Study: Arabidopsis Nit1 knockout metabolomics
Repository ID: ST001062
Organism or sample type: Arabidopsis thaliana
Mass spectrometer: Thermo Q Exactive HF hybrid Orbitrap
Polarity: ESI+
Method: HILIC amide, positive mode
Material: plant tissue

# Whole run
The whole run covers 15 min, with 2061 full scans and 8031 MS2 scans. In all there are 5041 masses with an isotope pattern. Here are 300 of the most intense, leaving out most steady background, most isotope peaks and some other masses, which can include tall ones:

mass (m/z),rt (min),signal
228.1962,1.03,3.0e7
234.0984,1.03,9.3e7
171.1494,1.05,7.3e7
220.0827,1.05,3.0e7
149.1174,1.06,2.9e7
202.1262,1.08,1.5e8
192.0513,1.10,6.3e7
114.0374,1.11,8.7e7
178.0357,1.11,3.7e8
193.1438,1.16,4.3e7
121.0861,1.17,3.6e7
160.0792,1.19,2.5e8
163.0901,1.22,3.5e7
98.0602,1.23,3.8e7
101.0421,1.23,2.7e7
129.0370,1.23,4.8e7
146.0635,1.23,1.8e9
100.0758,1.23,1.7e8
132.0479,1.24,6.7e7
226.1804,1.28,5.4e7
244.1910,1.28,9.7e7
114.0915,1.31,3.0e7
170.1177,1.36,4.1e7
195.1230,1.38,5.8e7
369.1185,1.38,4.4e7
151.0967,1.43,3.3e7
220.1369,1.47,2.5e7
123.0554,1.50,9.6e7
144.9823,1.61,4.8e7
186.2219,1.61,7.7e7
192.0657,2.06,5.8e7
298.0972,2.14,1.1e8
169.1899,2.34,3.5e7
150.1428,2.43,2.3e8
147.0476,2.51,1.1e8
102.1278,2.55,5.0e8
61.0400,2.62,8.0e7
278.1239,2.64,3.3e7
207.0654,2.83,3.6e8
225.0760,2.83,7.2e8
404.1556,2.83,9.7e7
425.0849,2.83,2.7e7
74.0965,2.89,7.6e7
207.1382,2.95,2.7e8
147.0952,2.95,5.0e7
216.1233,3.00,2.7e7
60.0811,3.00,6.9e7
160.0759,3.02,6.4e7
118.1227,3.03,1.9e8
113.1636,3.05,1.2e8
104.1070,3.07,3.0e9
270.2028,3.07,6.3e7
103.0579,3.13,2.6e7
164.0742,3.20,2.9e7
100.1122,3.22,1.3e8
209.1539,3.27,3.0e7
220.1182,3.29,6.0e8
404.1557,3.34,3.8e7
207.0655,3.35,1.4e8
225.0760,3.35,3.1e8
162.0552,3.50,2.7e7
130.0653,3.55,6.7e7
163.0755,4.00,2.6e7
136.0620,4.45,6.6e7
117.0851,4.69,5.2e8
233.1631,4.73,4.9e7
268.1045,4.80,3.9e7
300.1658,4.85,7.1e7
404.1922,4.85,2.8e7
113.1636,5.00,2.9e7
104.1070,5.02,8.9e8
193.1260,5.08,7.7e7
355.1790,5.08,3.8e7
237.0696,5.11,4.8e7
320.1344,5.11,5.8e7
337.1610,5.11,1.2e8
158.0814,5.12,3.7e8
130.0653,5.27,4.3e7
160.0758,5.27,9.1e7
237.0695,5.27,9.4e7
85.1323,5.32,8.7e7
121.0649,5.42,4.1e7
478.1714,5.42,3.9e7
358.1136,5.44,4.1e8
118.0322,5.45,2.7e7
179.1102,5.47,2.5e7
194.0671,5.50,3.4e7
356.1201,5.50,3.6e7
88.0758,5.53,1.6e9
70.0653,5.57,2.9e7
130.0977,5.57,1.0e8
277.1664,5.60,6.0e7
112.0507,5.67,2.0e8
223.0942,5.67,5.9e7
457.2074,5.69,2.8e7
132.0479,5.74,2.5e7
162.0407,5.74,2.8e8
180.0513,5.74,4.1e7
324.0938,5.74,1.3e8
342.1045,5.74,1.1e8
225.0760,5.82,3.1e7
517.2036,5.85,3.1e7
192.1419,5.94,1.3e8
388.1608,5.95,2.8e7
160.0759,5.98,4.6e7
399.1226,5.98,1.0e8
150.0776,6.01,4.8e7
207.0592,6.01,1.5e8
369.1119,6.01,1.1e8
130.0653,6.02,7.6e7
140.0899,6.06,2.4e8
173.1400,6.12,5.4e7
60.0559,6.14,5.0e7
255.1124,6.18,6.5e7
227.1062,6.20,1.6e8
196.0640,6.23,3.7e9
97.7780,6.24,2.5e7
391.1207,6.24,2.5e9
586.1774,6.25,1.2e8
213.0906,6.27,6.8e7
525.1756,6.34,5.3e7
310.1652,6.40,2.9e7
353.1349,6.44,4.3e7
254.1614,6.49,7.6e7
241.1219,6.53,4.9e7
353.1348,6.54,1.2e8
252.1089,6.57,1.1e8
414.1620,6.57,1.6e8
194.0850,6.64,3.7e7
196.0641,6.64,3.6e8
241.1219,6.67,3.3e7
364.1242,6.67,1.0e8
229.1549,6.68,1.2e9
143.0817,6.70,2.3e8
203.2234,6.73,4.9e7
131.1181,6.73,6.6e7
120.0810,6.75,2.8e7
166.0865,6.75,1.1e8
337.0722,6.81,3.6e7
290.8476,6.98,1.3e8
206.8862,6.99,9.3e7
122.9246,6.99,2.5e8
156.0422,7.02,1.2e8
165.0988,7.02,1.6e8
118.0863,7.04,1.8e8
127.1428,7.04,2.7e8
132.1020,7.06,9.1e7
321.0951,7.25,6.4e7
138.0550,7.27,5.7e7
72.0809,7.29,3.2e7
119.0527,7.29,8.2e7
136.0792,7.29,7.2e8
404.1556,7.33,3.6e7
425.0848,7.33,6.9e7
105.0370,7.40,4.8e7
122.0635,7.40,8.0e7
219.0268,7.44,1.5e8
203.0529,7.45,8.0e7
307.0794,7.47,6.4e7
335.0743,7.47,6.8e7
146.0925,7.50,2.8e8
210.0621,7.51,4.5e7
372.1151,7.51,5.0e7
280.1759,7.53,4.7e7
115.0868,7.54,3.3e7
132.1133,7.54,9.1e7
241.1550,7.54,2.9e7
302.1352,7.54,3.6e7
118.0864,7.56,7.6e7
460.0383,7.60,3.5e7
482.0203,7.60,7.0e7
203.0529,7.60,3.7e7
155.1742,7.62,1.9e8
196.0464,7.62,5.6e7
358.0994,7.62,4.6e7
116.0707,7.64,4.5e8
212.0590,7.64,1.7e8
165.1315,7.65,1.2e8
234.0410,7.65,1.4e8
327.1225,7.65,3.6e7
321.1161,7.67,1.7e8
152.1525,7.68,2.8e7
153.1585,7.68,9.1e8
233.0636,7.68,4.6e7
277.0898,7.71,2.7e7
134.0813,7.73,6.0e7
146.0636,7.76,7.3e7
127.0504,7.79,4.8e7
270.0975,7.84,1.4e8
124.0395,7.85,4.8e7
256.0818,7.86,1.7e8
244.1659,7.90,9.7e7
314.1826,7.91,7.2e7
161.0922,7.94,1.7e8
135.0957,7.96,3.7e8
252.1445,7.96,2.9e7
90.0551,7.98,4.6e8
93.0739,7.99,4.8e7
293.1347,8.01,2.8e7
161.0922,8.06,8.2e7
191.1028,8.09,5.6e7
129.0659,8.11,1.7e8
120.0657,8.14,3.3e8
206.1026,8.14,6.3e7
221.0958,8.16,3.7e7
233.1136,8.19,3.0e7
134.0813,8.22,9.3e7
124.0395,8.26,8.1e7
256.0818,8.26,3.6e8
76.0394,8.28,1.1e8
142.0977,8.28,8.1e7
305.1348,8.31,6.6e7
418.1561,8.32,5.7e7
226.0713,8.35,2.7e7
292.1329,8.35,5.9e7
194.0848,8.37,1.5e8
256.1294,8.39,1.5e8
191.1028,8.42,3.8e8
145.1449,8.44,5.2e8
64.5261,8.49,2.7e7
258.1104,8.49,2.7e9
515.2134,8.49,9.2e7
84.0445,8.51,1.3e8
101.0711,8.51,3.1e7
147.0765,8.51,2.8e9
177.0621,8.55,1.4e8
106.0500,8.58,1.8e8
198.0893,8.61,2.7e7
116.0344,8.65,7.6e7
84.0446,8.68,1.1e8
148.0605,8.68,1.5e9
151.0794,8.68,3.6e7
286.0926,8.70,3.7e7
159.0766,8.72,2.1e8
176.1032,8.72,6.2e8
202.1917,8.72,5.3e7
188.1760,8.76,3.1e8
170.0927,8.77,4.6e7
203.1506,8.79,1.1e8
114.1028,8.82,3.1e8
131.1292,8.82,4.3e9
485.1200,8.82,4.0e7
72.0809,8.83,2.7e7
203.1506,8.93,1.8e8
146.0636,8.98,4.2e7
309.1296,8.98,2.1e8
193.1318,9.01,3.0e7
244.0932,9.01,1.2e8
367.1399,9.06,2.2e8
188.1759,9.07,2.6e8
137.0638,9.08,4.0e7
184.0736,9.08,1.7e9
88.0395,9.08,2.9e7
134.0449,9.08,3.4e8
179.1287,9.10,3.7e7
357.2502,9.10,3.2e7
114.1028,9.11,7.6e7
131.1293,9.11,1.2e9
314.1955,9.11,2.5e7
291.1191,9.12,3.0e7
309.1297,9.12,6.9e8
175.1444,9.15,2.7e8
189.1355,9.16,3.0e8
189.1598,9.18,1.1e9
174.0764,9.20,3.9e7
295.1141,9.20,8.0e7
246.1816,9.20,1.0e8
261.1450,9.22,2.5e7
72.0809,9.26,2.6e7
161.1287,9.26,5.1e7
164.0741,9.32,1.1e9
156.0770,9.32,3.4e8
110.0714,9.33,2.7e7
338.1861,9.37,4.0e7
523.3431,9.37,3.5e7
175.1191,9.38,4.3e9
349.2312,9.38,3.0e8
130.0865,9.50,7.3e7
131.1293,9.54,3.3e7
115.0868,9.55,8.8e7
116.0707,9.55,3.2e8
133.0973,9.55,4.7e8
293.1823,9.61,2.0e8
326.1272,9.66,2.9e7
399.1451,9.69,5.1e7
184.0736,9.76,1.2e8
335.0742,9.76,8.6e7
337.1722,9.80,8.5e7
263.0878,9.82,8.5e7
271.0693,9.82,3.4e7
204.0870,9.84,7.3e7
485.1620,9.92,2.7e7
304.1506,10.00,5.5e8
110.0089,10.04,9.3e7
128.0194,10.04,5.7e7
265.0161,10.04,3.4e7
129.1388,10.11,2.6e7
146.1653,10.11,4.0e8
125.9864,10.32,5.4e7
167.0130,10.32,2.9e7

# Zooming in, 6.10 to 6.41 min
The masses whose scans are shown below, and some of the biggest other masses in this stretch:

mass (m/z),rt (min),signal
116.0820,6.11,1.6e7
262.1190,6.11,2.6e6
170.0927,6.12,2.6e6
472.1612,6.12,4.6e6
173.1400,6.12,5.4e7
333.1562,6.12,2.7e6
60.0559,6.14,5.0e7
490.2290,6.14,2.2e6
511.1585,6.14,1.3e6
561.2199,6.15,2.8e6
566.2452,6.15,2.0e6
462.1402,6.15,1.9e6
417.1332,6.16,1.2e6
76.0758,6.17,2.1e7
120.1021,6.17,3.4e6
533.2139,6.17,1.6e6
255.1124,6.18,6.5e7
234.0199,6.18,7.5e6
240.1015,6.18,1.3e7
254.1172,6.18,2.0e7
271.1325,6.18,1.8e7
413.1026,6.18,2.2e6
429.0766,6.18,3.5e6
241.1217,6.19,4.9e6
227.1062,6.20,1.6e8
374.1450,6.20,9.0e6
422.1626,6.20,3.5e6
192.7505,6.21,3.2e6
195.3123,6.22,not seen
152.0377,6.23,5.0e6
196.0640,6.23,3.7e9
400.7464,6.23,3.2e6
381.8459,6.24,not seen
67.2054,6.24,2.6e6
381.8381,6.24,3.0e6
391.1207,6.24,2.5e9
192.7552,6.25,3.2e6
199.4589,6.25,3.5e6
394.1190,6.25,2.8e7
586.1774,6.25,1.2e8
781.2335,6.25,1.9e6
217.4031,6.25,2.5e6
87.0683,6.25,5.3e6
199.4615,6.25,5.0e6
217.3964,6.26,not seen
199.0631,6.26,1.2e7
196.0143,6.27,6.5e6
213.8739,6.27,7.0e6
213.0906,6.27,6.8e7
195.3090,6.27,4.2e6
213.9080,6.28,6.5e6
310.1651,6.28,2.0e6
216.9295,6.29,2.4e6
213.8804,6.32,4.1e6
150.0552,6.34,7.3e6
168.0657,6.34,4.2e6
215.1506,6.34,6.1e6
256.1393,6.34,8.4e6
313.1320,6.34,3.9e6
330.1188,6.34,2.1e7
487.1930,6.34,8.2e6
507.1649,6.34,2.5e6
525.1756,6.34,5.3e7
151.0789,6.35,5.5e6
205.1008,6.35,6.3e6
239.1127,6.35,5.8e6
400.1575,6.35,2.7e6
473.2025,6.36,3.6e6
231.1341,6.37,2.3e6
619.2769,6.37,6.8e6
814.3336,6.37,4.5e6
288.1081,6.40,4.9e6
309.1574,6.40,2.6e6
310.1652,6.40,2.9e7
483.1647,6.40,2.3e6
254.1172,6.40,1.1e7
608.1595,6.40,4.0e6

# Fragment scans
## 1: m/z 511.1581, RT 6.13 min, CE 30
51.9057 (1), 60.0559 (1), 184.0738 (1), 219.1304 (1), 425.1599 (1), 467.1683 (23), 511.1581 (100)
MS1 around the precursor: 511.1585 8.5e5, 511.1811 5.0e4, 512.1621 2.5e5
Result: C22H32KO11+; most likely C22H32O11 as [M+K]+. No structure assigned. This ion alone may not settle the call. Estimated probability 0.91.
Assigned peaks: 511.1581 precursor; 467.1683 C21H32KO9+ (loss of CO2)

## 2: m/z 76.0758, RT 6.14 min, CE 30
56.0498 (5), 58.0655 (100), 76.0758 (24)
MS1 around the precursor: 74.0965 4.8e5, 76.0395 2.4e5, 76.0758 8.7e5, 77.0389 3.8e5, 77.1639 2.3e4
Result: Likely N-Methylethanolamine, CNCCO (C3H9NO, [M+H]+). Estimated probability 0.74. Likely class: Organonitrogen compounds.
Ranked candidates for C3H9NO [M+H]+: N-Methylethanolamine, CNCCO (74%); Trimethylamine N-oxide, C[N+](C)(C)[O-] (4%); not listed (22%)
Assigned peaks: 76.0758 precursor; 58.0655 C3H8N+ (loss of H2O)

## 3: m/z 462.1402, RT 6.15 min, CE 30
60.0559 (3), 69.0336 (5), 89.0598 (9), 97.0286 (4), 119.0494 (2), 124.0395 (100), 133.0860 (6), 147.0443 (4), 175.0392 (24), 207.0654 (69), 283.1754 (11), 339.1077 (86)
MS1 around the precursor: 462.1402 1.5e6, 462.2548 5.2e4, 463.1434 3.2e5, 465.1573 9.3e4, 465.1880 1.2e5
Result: Best ion formula, uncertain: C22H24NO10+. Estimated probability 0.58.
Assigned peaks: 339.1077 C16H19O8+; 207.0654 C11H11O4+; 175.0392 C10H7O3+; 147.0443 C9H7O2+; 133.0860 C6H13O3+; 124.0395 C6H6NO2+; 89.0598 C4H9O2+; 69.0336 C4H5O+

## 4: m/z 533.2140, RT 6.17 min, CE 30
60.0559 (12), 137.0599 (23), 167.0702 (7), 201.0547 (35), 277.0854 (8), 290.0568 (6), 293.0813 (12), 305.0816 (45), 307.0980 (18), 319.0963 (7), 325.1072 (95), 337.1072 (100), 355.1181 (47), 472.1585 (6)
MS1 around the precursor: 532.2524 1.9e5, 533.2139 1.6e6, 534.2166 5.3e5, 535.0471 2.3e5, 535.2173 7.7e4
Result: Formula only (level 4): C23H32F3N4O5P, [M+H]+.
Assigned peaks: 137.0599 C8H9O2+

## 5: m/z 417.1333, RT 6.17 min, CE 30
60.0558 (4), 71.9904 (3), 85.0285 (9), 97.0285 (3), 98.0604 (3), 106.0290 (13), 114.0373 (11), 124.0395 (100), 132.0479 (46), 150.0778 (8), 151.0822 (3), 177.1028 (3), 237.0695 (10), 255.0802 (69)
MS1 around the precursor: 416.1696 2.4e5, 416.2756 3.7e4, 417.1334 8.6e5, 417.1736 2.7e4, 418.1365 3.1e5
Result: Best ion formula, uncertain: C17H25N2O8S+. Estimated probability 0.61.
Ranked candidates for C17H24N2O8S [M+H]+: O=C(OCCCCC(=NO)SC1OC(CO)C(O)C(O)C1O)c1cccnc1 (in silico) (16%); not listed (84%)
Assigned peaks: 255.0802 C11H15N2O3S+; 237.0695 C11H13N2O2S+; 132.0479 C5H10NOS+; 124.0395 C6H6NO2+; 114.0373 C5H8NS+; 106.0290 C6H4NO+; 85.0285 C4H5O2+

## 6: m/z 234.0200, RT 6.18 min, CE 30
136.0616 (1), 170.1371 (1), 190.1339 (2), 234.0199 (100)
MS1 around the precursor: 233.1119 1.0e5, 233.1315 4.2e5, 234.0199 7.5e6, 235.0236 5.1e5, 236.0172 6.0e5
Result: Best ion formula, uncertain: C6H13KNO4S+. This ion alone may not settle the call.

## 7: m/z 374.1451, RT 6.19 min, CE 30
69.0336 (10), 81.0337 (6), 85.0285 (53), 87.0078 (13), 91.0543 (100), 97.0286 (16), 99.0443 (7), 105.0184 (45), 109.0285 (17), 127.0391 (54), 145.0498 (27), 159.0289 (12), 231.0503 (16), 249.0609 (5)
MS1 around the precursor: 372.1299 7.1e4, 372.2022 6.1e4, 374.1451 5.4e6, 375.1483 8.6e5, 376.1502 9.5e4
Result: Tentatively O=C(O)CC(=O)OCC1OC(OCc2ccccc2)C(O)C(O)C1O or a related isomer (C16H20O9, [M+NH4]+). Estimated probability 0.56. Likely class: Organooxygen compounds.
Assigned peaks: 249.0609 C9H13O8+; 231.0503 C9H11O7+; 159.0289 C6H7O5+; 145.0498 C6H9O4+; 127.0391 C6H7O3+; 109.0285 C6H5O2+; 105.0184 C3H5O4+; 99.0443 C5H7O2+; 97.0286 C5H5O2+; 91.0543 C7H7+; 87.0078 C3H3O3+; 85.0285 C4H5O2+; 81.0337 C5H5O+; 69.0336 C4H5O+

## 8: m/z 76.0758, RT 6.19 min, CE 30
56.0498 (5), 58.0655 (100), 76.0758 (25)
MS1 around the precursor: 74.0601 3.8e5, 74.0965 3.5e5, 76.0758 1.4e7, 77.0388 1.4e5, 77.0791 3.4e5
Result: Likely N-Methylethanolamine, CNCCO (C3H9NO, [M+H]+). Estimated probability 0.74. Likely class: Organonitrogen compounds.
Ranked candidates for C3H9NO [M+H]+: N-Methylethanolamine, CNCCO (74%); Trimethylamine N-oxide, C[N+](C)(C)[O-] (4%); not listed (22%)
Assigned peaks: 76.0758 precursor; 58.0655 C3H8N+ (loss of H2O)

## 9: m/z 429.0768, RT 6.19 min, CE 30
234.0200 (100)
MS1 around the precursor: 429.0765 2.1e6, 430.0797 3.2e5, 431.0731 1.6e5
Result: Comes out with scan 6, and together they fit one molecule, C6H13NO4S, as [M+K]+ there and [2M+K]+ here. The ion is then C12H26KN2O8S2+.
Assigned peaks: 234.0200 C6H13KNO4S+

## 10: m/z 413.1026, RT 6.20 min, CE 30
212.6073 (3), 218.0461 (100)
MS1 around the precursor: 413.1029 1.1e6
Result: Comes out with scan 6, and the two masses fit one molecule, C6H13NO4S, as [M+K]+ there and [2M+Na]+ here. Tentatively MES, O=S(=O)(O)CCN1CCOCC1 or a related isomer (C6H13NO4S, [2M+Na]+). This ion alone may not settle the call. Estimated probability 0.57.
Assigned peaks: 218.0461 C6H13NNaO4S+

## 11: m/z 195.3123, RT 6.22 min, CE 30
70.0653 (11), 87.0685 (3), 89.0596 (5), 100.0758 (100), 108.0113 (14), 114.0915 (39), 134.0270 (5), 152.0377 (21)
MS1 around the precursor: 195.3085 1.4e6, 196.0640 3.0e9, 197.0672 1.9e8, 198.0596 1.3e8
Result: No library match. Formula: undetermined.

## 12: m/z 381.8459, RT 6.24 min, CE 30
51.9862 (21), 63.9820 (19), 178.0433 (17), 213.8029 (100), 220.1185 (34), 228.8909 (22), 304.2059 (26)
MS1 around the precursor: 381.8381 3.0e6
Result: Reads as inorganic or metal-containing ion. Estimated probability 0.65.

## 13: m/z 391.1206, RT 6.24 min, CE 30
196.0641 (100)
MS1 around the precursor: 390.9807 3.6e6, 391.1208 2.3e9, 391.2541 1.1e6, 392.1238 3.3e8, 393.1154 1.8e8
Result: Best ion formula, uncertain: C12H27N2O8S2+. Estimated probability 0.85.
Assigned peaks: 196.0641 C6H14NO4S+

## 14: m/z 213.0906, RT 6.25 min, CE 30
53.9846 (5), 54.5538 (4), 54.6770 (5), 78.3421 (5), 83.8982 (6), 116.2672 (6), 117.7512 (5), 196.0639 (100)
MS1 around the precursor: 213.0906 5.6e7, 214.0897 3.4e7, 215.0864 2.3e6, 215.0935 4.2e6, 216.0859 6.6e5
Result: Best ion formula, uncertain: C9H14ClN4+. Estimated probability 0.54.
Ranked candidates for C9H13ClN4 [M+H]+: 1-(6-chloropyridazin-3-yl)piperidin-3-amine, NC1CCCN(c2ccc(Cl)nn2)C1 (6%); 1-(6-chloropyridazin-3-yl)piperidin-4-amine, NC1CCN(c2ccc(Cl)nn2)CC1 (4%); not listed (90%)
Assigned peaks: 196.0639 C9H11ClN3+ (loss of NH3)

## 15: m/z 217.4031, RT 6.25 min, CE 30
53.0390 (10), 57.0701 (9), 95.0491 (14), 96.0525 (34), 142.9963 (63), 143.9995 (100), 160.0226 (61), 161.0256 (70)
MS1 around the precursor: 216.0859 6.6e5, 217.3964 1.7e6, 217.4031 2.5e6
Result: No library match. Formula: undetermined.

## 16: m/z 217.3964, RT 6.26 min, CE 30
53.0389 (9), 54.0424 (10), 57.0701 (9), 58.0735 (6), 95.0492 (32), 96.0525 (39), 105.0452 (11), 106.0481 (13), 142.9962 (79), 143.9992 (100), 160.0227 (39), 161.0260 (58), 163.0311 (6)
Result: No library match. Formula: undetermined.

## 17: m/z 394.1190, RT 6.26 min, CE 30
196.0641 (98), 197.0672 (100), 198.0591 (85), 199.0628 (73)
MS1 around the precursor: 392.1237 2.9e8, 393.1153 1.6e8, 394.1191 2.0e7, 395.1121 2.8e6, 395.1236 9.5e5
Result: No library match. Formula: undetermined.

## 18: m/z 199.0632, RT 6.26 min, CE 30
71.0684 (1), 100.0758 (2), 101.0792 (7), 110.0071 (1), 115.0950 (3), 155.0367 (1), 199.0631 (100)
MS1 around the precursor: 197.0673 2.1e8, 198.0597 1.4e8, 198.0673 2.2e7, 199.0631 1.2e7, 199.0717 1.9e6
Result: Best ion formula, uncertain: C6H13FNO3S+. What was isolated is the M+1 isotope of that ion.

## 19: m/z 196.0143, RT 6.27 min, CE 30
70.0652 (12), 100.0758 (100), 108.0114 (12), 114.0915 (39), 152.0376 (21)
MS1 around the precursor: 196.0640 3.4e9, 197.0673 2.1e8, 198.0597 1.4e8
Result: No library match. Formula: undetermined. The spectrum may be mixed.

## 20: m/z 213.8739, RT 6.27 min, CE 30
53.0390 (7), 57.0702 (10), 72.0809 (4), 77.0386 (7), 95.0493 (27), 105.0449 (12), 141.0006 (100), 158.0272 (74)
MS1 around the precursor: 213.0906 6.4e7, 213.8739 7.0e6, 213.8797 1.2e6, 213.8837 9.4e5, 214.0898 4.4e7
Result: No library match. Formula: undetermined. The spectrum may be mixed.

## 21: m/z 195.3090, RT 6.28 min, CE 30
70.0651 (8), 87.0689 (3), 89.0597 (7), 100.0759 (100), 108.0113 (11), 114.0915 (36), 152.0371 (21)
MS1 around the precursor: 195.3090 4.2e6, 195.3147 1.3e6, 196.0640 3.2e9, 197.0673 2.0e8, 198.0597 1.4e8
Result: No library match. Formula: undetermined.

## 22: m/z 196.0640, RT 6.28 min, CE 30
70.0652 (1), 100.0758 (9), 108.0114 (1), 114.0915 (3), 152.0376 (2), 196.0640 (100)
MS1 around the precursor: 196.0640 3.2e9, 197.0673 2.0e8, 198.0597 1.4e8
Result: Comes out with scan 13, which has this ion among its fragments, so it may be a piece broken off in the ion source. Without that clue: [M+H]+ of MES (C6H13NO4S); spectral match. O=S(=O)(O)CCN1CCOCC1. Compound class: Organoheterocyclic compounds > Oxazinanes.
Assigned peaks: 196.0640 precursor; 152.0376 C4H10NO3S+ (loss of C2H4O); 114.0915 C6H12NO+ (*CCN1CCOCC1); 108.0114 C2H6NO2S+ (loss of C4H8O2); 100.0758 C5H10NO+ methylene-morpholinium; 70.0652 C4H8N+

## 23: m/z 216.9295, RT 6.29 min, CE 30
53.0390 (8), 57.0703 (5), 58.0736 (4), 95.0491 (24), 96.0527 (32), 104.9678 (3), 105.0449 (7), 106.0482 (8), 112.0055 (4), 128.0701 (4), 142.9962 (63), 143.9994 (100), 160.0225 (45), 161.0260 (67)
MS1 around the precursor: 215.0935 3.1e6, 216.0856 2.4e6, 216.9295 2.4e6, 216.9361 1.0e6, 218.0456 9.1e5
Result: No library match. Formula: undetermined.

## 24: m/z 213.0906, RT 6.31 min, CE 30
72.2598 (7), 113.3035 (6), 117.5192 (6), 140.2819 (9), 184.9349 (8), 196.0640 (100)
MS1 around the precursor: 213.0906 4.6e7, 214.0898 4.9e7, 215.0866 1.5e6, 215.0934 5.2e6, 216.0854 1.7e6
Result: Appears at about the same time as scan 22, and together they fit one molecule, C6H13NO4S, as [M+H]+ there and [M+NH4]+ here. So this ion is probably C6H17N2O4S+.
Assigned peaks: 196.0640 C6H14NO4S+ (loss of NH3)

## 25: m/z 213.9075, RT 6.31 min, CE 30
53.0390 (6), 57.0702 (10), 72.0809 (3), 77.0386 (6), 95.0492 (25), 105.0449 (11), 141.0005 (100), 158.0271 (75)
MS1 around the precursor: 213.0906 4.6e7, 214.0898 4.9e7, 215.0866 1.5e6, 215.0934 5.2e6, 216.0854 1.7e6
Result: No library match. Formula: undetermined.

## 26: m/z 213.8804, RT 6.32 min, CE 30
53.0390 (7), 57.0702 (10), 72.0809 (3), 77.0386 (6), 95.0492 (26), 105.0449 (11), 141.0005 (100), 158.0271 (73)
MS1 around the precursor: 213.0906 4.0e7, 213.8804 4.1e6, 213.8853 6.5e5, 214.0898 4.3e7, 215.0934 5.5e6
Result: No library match. Formula: undetermined. The spectrum may be mixed.

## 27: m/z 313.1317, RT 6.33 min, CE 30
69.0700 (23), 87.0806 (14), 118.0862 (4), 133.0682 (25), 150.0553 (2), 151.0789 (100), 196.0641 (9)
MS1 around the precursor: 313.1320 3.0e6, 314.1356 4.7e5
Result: C12H25O7S+; most likely C12H24O7S as [M+H]+. No structure assigned. Estimated probability 0.76.
Ranked candidates for C12H24O7S [M+H]+: C[S+]([O-])CCCCCOC1OC(CO)C(O)C(O)C1O (in silico) (14%); not listed (86%)
Assigned peaks: 151.0789 C6H15O2S+; 133.0682 C6H13OS+; 87.0806 C5H11O+; 69.0700 C5H9+

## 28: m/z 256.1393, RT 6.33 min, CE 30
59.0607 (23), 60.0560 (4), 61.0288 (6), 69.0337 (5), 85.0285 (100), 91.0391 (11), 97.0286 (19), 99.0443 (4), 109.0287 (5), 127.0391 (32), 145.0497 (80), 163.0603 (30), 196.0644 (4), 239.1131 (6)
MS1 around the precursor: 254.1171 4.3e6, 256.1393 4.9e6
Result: Tentatively 2-Hydroxypropyl beta-D-glucopyranoside, CC(O)COC1OC(CO)C(O)C(O)C1O or a related isomer (C9H18O7, [M+NH4]+). Estimated probability 0.54. Likely class: Organooxygen compounds.
Ranked candidates for C9H18O7 [M+NH4]+: 2-Hydroxypropyl beta-D-glucopyranoside, CC(O)COC1OC(CO)C(O)C(O)C1O (24%); not listed (76%)
Assigned peaks: 239.1131 C9H19O7+ (loss of NH3); 163.0603 C6H11O5+; 145.0497 C6H9O4+; 127.0391 C6H7O3+; 109.0287 C6H5O2+; 99.0443 C5H7O2+; 97.0286 C5H5O2+; 91.0391 C3H7O3+; 85.0285 C4H5O2+; 69.0337 C4H5O+; 61.0288 C2H5O2+

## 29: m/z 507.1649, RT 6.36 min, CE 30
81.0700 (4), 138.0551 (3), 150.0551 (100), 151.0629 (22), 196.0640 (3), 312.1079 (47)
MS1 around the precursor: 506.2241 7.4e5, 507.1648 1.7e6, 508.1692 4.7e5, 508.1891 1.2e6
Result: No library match. Tentative formulas, best first: C20H31N2O11S+ 0.59. If C20H31N2O11S+: assigned product ions: 312.1079 C14H18NO7+, 150.0551 C8H8NO2+, 81.0700 C6H9+.

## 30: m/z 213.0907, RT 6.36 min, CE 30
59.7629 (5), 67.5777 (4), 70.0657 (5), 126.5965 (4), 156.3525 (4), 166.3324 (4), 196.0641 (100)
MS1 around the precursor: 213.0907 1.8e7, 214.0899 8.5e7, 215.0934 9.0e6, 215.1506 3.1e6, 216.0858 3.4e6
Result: Comes out with scan 22, and together they fit one molecule, C6H13NO4S, as [M+H]+ there and [M+NH4]+ here. The ion is then C6H17N2O4S+.
Ranked candidates for C6H13NO4S [M+NH4]+: MES, O=S(=O)(O)CCN1CCOCC1 (16%); not listed (84%)
Assigned peaks: 196.0641 C6H14NO4S+ (loss of NH3); 70.0657 C4H8N+

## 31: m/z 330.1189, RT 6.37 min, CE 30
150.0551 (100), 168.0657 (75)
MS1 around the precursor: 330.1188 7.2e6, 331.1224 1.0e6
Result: C14H20NO8+; most likely C14H19NO8 as [M+H]+. No structure assigned. Estimated probability 0.96.
Assigned peaks: 168.0657 C8H10NO3+; 150.0551 C8H8NO2+

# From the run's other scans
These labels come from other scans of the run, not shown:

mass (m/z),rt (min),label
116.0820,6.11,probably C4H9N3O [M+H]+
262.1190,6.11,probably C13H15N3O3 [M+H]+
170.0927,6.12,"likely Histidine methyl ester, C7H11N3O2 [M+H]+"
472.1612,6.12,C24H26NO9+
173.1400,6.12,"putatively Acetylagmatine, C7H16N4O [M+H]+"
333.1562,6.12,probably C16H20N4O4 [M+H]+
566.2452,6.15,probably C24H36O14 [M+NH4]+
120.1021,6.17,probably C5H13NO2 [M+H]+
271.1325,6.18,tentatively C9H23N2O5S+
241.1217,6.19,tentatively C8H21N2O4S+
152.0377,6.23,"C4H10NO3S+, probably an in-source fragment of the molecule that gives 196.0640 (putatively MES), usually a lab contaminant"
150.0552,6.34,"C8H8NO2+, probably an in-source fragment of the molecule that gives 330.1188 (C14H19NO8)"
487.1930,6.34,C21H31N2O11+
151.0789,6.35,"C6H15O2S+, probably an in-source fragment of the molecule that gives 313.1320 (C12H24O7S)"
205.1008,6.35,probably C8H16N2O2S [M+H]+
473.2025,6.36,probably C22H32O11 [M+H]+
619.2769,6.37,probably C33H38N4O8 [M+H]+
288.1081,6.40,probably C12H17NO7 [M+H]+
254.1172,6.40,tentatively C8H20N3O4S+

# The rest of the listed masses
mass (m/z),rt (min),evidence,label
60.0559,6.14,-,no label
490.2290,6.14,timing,probably [M+NH4]+ of the molecule that gives 511.1585 (C22H32O11)
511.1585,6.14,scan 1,probably C22H32O11 [M+K]+
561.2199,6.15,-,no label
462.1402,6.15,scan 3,tentatively C22H24NO10+
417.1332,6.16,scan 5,tentatively C17H25N2O8S+
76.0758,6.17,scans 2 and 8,"likely N-Methylethanolamine, C3H9NO [M+H]+"
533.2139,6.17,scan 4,probably C23H32F3N4O5P [M+H]+
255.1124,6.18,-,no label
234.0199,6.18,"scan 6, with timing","probably [M+K]+ of the molecule that gives 413.1026 (tentatively MES or an isomer), usually a lab contaminant"
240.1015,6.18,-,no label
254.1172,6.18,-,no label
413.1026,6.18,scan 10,"tentatively MES or an isomer, C6H13NO4S [2M+Na]+, usually a lab contaminant"
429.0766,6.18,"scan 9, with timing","probably [2M+K]+ of the molecule that gives 413.1026 (tentatively MES or an isomer), usually a lab contaminant"
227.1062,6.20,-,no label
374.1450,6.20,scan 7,"tentatively O=C(O)CC(=O)OCC1OC(OCc2ccccc2)C(O)C(O)C1O or an isomer, C16H20O9 [M+NH4]+"
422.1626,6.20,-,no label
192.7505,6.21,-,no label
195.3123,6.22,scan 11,no label
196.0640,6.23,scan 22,"putatively MES, C6H13NO4S [M+H]+, usually a lab contaminant"
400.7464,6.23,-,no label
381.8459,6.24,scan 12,"probably an inorganic or metal-containing ion (not in the survey scan, so doubtful)"
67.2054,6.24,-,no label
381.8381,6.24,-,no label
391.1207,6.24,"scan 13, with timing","probably [2M+H]+ of the molecule that gives 196.0640 (putatively MES), usually a lab contaminant"
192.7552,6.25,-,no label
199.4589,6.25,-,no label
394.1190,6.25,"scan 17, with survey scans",probably an isotope peak of 391.1207
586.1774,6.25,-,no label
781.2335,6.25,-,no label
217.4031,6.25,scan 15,no label
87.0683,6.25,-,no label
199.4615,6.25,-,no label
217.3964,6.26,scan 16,no label
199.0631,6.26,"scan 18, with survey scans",probably an isotope peak of 196.0640
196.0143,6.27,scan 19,no label
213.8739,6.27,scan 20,no label
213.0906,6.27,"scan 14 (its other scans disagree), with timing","tentatively C9H14ClN4+, though it may just be [M+NH4]+ of the molecule that gives 196.0640 (putatively MES), usually a lab contaminant"
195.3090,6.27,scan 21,no label
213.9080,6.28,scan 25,no label
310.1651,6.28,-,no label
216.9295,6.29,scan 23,no label
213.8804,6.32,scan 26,no label
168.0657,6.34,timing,probably an in-source fragment of the molecule that gives 330.1188 (C14H19NO8)
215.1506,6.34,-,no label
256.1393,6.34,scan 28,"tentatively 2-Hydroxypropyl beta-D-glucopyranoside or an isomer, C9H18O7 [M+NH4]+"
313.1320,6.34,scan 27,probably C12H24O7S [M+H]+
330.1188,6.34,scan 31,probably C14H19NO8 [M+H]+
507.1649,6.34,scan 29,no label
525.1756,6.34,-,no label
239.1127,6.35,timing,probably [M+H]+ of the molecule that gives 256.1393 (tentatively 2-Hydroxypropyl beta-D-glucopyranoside or an isomer)
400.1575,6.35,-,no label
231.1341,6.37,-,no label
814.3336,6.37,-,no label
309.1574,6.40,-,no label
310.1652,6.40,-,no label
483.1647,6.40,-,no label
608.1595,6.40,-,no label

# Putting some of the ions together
- At 6.14 min, 2 masses probably come from one molecule, C22H32O11: 511.1585 [M+K]+ and 490.2290 [M+NH4]+.
- At 6.18 min, 3 masses probably come from one molecule, tentatively MES or an isomer (C6H13NO4S), usually a lab contaminant: 413.1026 [2M+Na]+, 234.0199 [M+K]+ and 429.0766 [2M+K]+.
- At 6.23 min, 3 masses probably come from one molecule, putatively MES (C6H13NO4S), usually a lab contaminant: 196.0640 [M+H]+, 391.1207 [2M+H]+ and 152.0377 fragment.
- At 6.34 min, 2 masses probably come from one molecule, tentatively 2-Hydroxypropyl beta-D-glucopyranoside or an isomer (C9H18O7): 256.1393 [M+NH4]+ and 239.1127 [M+H]+.
- At 6.34 min, 3 masses probably come from one molecule, C14H19NO8: 330.1188 [M+H]+, 150.0552 fragment and 168.0657 fragment.
- At 6.34 min, 2 masses probably come from one molecule, C12H24O7S: 313.1320 [M+H]+ and 151.0789 fragment.